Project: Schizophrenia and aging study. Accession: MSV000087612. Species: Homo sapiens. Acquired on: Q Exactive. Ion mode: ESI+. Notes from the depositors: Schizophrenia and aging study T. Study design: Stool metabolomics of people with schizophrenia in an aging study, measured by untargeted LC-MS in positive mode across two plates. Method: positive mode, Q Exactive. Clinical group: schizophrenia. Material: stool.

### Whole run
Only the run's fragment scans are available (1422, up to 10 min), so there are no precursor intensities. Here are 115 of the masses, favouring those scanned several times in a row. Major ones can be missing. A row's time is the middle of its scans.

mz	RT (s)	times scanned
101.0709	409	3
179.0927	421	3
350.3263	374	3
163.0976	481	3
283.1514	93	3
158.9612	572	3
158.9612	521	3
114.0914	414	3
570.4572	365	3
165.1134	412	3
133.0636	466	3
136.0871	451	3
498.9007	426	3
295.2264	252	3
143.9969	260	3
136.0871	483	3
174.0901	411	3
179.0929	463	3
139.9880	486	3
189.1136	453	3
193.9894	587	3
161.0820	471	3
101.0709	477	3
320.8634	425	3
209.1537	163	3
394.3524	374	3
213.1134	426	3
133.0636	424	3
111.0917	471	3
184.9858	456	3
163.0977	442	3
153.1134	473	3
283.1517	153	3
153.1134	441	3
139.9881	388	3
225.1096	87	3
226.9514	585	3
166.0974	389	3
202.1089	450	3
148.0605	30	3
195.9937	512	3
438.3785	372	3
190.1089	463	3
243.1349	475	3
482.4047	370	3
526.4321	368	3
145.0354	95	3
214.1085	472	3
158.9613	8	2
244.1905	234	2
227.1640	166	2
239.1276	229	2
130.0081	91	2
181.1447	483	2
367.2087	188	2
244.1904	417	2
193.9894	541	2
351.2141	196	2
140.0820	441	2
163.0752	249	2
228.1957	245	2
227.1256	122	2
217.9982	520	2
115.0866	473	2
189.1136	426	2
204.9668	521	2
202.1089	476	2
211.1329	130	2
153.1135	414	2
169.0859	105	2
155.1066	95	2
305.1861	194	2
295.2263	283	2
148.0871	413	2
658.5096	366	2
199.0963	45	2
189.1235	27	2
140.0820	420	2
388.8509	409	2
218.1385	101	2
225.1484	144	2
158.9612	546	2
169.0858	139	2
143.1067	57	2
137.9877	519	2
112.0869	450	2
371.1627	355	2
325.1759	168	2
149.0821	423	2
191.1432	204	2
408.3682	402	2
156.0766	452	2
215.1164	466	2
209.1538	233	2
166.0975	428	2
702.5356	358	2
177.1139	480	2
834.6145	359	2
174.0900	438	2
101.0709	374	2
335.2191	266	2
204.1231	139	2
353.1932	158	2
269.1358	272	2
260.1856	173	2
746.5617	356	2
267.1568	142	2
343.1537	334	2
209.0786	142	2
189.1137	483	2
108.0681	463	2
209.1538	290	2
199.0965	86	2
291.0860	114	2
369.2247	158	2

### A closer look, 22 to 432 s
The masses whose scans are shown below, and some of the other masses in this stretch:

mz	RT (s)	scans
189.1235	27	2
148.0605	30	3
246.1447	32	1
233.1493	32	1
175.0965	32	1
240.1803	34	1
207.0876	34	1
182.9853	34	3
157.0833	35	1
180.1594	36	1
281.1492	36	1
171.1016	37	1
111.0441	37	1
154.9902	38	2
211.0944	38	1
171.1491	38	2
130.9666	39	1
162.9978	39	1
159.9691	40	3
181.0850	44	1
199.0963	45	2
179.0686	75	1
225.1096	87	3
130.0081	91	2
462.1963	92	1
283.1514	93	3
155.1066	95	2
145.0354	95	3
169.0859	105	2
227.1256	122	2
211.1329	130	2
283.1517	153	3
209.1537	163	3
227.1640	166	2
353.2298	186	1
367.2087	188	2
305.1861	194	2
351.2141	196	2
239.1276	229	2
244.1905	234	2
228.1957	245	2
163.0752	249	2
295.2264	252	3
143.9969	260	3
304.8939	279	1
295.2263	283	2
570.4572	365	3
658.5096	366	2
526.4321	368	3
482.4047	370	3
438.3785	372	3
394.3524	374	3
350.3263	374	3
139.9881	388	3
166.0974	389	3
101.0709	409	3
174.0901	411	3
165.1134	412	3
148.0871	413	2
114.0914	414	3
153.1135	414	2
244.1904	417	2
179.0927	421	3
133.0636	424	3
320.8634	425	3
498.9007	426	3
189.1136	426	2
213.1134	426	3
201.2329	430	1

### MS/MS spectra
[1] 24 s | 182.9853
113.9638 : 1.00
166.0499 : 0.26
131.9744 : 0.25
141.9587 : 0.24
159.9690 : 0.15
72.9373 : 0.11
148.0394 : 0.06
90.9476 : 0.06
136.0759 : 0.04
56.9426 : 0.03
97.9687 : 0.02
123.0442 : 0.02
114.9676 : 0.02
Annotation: Reads as inorganic or metal-containing ion.

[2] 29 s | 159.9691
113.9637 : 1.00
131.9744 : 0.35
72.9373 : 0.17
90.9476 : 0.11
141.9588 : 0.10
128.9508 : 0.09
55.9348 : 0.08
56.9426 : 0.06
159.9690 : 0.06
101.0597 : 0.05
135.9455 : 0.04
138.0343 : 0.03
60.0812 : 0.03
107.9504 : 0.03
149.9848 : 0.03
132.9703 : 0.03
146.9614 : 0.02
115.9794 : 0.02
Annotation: Reads as inorganic or metal-containing ion.

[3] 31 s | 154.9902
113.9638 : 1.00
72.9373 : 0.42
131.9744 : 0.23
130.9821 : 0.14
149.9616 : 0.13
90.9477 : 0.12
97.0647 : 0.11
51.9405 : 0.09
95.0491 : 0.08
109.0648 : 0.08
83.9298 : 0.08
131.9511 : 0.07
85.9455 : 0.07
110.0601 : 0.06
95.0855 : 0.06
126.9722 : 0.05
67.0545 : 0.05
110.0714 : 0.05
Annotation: Reads as inorganic or metal-containing ion.

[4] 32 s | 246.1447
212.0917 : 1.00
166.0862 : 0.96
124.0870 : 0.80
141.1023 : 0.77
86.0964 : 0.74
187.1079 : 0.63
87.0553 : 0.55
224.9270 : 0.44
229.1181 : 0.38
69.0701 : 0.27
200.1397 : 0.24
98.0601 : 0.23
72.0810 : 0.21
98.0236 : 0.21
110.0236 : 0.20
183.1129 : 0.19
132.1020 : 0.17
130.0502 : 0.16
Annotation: Ion C10H20N3O4+, likely [M+H]+ of C10H19N3O4; structure open. Likely class: Carboxylic acids and derivatives.
Fragment ions: m/z 69.0701 C5H9+; m/z 72.0810 C4H10N+; m/z 86.0964 C5H12N+; m/z 87.0553 C3H7N2O+; m/z 98.0236 C4H4NO2+; m/z 98.0601 C5H8NO+; m/z 110.0236 C5H4NO2+; m/z 124.0870 C6H10N3+; m/z 130.0502 C5H8NO3+; m/z 132.1020 C6H14NO2+; m/z 141.1023 C7H13N2O+; m/z 166.0862 C9H12NO2+; m/z 183.1129 C9H15N2O2+ loss of CH5NO2; m/z 187.1079 C8H15N2O3+ loss of C2H5NO; m/z 200.1397 C9H18N3O2+ loss of CH2O2; m/z 229.1181 C10H17N2O4+ loss of NH3

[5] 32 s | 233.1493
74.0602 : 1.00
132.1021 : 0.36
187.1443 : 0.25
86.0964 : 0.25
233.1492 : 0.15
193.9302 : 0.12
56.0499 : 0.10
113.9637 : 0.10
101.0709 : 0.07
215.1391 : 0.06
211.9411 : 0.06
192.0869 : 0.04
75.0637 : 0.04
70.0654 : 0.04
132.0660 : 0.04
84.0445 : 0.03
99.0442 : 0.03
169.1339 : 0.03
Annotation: Ion C10H21N2O4+, likely [M+H]+ of C10H20N2O4; structure open. Likely class: Carboxylic acids and derivatives.
Fragment ions: m/z 56.0499 C3H6N+; m/z 74.0602 C3H8NO+; m/z 86.0964 C5H12N+; m/z 101.0709 C4H9N2O+; m/z 132.1021 C6H14NO2+; m/z 187.1443 C9H19N2O2+ loss of CH2O2; m/z 215.1391 C10H19N2O3+ loss of H2O; m/z 233.1492 C10H21N2O4+ precursor

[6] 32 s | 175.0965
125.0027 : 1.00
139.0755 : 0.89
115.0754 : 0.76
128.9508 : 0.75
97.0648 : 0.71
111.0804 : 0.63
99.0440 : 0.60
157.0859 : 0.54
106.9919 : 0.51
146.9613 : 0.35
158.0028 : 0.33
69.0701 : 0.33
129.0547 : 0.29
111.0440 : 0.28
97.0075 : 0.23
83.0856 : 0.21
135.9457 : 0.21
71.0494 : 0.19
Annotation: Ion formula C8H15O4+; adduct and structure open.
Fragment ions: m/z 69.0701 C5H9+; m/z 71.0494 C4H7O+; m/z 83.0856 C6H11+ loss of C2H4O4; m/z 97.0648 C6H9O+ loss of C2H6O3; m/z 99.0440 C5H7O2+ loss of C3H8O2; m/z 111.0440 C6H7O2+; m/z 111.0804 C7H11O+ loss of CH2O2 + H2O; m/z 115.0754 C6H11O2+ loss of C2H4O2; m/z 129.0547 C6H9O3+ loss of C2H6O; m/z 139.0755 C8H11O2+ loss of 2 H2O; m/z 157.0859 C8H13O3+ loss of H2O

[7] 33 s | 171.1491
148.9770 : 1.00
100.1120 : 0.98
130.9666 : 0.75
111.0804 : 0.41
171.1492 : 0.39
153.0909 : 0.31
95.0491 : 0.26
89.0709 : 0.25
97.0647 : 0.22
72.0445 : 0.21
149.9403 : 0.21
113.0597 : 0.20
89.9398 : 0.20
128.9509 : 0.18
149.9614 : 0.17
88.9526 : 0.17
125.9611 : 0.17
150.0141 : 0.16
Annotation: Tentative composition C9H19N2O+. Much of the strong signal is not assigned to this ion.

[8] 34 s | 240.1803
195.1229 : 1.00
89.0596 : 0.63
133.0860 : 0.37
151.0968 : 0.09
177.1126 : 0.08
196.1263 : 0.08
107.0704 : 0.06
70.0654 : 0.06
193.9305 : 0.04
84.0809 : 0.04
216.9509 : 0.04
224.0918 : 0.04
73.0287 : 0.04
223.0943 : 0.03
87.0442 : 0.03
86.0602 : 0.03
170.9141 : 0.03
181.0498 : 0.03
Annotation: [M+NH4]+ of C10H22O5, probably 3,6,9,12-Tetraoxatetradecan-1-ol, CCOCCOCCOCCOCCO. Likely class: Organooxygen compounds.
Chance of each structure for C10H22O5 [M+NH4]+: 0.72 3,6,9,12-Tetraoxatetradecan-1-ol, CCOCCOCCOCCOCCO; 0.28 not listed
Fragment ions: m/z 89.0596 C4H9O2+; m/z 107.0704 C4H11O3+ (piece *OCCOCCO); m/z 151.0968 C6H15O4+ (piece *OCCOCCOCCO); m/z 177.1126 C8H17O4+; m/z 195.1229 C8H19O5+ loss of C2H7N

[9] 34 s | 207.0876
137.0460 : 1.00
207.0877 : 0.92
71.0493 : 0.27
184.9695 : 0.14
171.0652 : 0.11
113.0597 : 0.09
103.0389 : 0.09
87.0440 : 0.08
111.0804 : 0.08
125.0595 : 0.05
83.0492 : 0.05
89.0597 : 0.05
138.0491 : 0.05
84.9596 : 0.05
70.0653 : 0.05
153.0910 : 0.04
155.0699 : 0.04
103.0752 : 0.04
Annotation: Ion C9H11N4O2+, likely [M+H]+ of C9H10N4O2; structure open.
Chance of each structure for C9H10N4O2 [M+H]+: 0.09 CC(=O)CCn1cnc2c(=O)[nH]cnc21 (in silico); 0.05 CC(=O)CCn1cnc2nc[nH]c(=O)c21 (in silico); 0.04 9-(oxolan-2-yl)-1H-purin-6-one, O=c1[nH]cnc2c1ncn2C1CCCO1; 0.03 9-[(Z)-4-hydroxybut-2-enyl]-1H-purin-6-one, O=c1[nH]cnc2c1ncn2CC=CCO; 0.79 not listed
Fragment ions: m/z 70.0653 C4H8N+; m/z 71.0493 C4H7O+; m/z 83.0492 C5H7O+; m/z 87.0440 C4H7O2+; m/z 111.0804 C7H11O+ loss of C2N4O; m/z 113.0597 C6H9O2+ loss of C3H2N4; m/z 125.0595 C7H9O2+ loss of C2H2N4; m/z 137.0460 C5H5N4O+ loss of C4H6O; m/z 207.0877 C9H11N4O2+ precursor

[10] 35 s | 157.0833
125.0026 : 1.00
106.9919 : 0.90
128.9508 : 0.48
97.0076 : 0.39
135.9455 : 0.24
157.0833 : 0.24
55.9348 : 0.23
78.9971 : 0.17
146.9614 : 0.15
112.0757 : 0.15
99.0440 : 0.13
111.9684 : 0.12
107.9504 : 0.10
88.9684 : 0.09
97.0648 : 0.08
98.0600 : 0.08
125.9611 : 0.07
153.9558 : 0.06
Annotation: Tentative composition C6H14NaO3+. The call may need more than this one scan. Much of the strong signal is not assigned to this ion.

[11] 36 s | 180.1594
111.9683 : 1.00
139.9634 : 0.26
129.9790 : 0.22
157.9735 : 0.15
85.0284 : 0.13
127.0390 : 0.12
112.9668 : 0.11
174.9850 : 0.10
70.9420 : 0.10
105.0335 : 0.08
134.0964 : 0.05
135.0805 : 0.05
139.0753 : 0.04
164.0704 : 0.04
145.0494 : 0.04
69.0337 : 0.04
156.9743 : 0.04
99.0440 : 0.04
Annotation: Reads as inorganic or metal-containing ion. This scan alone may not settle the call.

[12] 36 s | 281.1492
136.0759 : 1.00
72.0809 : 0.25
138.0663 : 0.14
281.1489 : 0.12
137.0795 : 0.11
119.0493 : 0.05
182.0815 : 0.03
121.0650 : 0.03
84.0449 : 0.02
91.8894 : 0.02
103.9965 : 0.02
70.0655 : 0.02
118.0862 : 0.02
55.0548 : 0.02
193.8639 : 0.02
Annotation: [M+H]+ of C14H20N2O4; a weak lead is Val-Tyr, CC(C)C(N)C(=O)NC(Cc1ccc(O)cc1)C(=O)O or something close to it. Likely class: Carboxylic acids and derivatives.
Chance of each structure for C14H20N2O4 [M+H]+: 0.22 Val-Tyr, CC(C)C(N)C(=O)NC(Cc1ccc(O)cc1)C(=O)O; 0.05 Tyrosyl-Valine, CC(C)C(NC(=O)C(N)Cc1ccc(O)cc1)C(=O)O; 0.73 not listed
Fragment ions: m/z 72.0809 C4H10N+; m/z 119.0493 C8H7O+; m/z 136.0759 C8H10NO+; m/z 281.1489 C14H21N2O4+ precursor

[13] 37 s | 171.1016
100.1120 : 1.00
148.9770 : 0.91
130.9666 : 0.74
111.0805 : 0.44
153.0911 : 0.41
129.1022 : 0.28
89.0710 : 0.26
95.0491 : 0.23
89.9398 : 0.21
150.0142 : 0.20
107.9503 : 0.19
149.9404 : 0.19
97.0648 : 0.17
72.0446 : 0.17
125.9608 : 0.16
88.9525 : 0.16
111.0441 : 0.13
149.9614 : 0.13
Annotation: Losses from the precursor: H2O to 153.0911, C2H4O2 to 111.0805. Low-mass fragments fit 153.0911 C9H13O2+, 129.1022 C6H13N2O+, 111.0805 C7H11O+, 111.0441 C6H7O2+, 97.0648 C6H9O+, 95.0491 C6H7O+. No formula scored well. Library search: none.

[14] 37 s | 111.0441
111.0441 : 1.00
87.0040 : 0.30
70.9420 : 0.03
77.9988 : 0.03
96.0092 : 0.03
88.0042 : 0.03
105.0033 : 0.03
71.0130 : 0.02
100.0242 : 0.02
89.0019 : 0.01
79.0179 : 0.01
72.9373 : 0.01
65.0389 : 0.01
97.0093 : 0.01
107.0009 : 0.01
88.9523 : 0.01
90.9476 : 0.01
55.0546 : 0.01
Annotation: Ion formula C6H7O2+; adduct and structure open. This scan alone may not settle the call.

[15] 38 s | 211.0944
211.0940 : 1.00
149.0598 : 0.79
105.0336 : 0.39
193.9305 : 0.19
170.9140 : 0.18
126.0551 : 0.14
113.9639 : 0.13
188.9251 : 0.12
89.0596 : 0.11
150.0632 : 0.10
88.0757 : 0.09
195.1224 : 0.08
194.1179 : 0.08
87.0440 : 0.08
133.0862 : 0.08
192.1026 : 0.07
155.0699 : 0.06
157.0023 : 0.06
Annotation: Tentative composition C9H16NaO4+. The call may need more than this one scan.

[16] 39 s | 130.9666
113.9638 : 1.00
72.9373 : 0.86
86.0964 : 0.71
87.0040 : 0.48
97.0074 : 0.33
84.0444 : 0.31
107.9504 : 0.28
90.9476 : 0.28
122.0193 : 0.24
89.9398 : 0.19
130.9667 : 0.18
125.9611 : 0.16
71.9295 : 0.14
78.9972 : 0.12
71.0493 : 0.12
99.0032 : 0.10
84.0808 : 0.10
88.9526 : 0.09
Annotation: Reads as iron adduct ion (FeC2H5NO2+).

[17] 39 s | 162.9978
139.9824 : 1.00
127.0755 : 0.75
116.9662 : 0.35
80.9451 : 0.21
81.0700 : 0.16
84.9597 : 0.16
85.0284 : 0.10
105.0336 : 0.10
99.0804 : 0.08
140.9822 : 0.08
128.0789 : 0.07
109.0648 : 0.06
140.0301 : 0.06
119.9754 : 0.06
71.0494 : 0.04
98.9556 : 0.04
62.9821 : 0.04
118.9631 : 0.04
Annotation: Reads as inorganic or metal-containing ion. This scan alone may not settle the call.

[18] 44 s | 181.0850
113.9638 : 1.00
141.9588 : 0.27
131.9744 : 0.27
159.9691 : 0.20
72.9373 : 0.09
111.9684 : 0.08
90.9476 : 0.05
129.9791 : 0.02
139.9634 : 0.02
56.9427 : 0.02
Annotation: Reads as inorganic or metal-containing ion.

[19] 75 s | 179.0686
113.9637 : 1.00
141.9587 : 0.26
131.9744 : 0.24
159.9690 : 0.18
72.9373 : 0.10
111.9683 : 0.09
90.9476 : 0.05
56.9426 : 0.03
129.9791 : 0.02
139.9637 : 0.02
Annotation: Reads as inorganic or metal-containing ion.

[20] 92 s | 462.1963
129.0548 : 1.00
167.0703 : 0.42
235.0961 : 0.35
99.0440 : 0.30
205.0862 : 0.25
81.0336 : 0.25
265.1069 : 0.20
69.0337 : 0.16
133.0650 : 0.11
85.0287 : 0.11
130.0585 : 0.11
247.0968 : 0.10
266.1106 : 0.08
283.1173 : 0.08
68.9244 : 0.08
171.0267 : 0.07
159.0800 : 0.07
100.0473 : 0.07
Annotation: Ion C20H32NO11+, likely [M+NH4]+ of C20H28O11; structure open.
Fragment ions: m/z 69.0337 C4H5O+; m/z 81.0336 C5H5O+; m/z 85.0287 C4H5O2+; m/z 99.0440 C5H7O2+; m/z 129.0548 C6H9O3+; m/z 133.0650 C9H9O+; m/z 159.0800 C11H11O+; m/z 167.0703 C9H11O3+; m/z 205.0862 C12H13O3+; m/z 235.0961 C13H15O4+; m/z 247.0968 C14H15O4+; m/z 265.1069 C14H17O5+; m/z 283.1173 C14H19O6+

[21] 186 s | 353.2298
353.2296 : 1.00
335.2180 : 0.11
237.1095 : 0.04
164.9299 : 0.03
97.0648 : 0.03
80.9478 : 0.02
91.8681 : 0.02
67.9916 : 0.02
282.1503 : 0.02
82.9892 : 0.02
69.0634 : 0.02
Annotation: Tentative composition C18H34NaO5+.

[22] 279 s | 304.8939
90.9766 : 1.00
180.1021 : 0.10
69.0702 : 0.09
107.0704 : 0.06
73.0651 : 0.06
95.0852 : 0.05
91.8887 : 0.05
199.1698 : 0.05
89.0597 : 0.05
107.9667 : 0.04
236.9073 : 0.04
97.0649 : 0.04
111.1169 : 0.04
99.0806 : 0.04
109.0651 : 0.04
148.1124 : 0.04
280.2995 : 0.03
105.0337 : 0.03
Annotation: Low-mass fragments fit 95.0852 C7H11+, 73.0651 C4H9O+, 69.0702 C5H9+. No formula scored well. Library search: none.

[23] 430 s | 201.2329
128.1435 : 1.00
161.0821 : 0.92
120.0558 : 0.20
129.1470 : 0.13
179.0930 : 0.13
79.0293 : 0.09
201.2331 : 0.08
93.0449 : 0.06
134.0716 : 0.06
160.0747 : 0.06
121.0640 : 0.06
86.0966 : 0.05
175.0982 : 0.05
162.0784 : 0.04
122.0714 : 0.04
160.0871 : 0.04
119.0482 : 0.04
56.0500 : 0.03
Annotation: Ion C12H29N2+, likely [M+H]+ of C12H28N2; structure open. Much of the strong signal is not assigned to this ion.

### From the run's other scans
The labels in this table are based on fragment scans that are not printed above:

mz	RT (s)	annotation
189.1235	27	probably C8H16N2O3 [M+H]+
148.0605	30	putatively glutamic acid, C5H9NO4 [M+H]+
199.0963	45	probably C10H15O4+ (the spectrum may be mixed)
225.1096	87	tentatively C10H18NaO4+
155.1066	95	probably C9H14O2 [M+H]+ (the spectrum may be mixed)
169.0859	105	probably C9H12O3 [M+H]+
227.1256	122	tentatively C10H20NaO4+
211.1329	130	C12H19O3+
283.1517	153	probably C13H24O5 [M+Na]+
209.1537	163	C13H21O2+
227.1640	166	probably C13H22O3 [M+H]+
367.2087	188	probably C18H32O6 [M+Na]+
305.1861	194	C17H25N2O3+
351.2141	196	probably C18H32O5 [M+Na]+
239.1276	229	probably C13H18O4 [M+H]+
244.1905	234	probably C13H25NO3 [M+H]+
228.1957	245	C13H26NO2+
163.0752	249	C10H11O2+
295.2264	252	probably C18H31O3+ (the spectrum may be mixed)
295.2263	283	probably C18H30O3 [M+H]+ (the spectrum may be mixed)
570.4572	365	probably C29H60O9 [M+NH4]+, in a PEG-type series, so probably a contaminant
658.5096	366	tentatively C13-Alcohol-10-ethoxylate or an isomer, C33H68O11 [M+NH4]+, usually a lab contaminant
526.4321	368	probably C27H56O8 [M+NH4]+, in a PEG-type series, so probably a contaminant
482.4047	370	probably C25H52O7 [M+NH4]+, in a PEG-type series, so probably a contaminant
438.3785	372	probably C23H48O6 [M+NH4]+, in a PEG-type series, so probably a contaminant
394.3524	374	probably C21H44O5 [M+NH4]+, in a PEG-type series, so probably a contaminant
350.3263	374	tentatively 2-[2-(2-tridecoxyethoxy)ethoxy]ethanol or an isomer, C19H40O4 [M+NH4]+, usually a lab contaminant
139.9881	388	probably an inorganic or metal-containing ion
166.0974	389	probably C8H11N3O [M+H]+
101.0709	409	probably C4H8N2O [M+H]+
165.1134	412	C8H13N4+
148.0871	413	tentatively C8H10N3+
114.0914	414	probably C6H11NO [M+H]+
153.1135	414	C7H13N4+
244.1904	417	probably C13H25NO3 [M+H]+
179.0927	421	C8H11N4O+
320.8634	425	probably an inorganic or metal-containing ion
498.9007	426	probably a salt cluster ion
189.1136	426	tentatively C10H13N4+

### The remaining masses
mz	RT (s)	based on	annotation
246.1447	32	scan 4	probably C10H19N3O4 [M+H]+
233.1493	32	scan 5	probably C10H20N2O4 [M+H]+
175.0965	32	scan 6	C8H15O4+
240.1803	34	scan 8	likely 3,6,9,12-Tetraoxatetradecan-1-ol, C10H22O5 [M+NH4]+, usually a lab contaminant
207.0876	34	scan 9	probably C9H10N4O2 [M+H]+
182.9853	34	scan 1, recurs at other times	probably an inorganic or metal-containing ion (perhaps background, or a peak's tail)
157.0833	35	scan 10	tentatively C6H14NaO3+ (the spectrum may be mixed)
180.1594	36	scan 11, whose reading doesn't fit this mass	unlabelled
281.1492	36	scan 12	tentatively Val-Tyr or an isomer, C14H20N2O4 [M+H]+
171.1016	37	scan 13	unlabelled
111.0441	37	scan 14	probably C6H7O2+
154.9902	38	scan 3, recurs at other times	probably an inorganic or metal-containing ion (perhaps background, or a peak's tail)
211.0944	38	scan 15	tentatively C9H16NaO4+
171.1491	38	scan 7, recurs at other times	tentatively C9H19N2O+ (the spectrum may be mixed) (perhaps background, or a peak's tail)
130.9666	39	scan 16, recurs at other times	probably an iron adduct ion (perhaps background, or a peak's tail)
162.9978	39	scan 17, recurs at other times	probably an inorganic or metal-containing ion (perhaps background, or a peak's tail)
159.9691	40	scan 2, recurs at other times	probably an inorganic or metal-containing ion (perhaps background, or a peak's tail)
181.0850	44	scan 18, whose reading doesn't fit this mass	unlabelled
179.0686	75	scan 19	probably an inorganic or metal-containing ion
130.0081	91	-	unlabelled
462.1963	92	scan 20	probably C20H28O11 [M+NH4]+
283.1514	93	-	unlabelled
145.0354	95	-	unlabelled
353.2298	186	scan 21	tentatively C18H34NaO5+
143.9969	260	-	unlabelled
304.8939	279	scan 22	unlabelled
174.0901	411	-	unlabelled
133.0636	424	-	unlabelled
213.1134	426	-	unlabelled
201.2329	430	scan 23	probably C12H28N2 [M+H]+ (the spectrum may be mixed)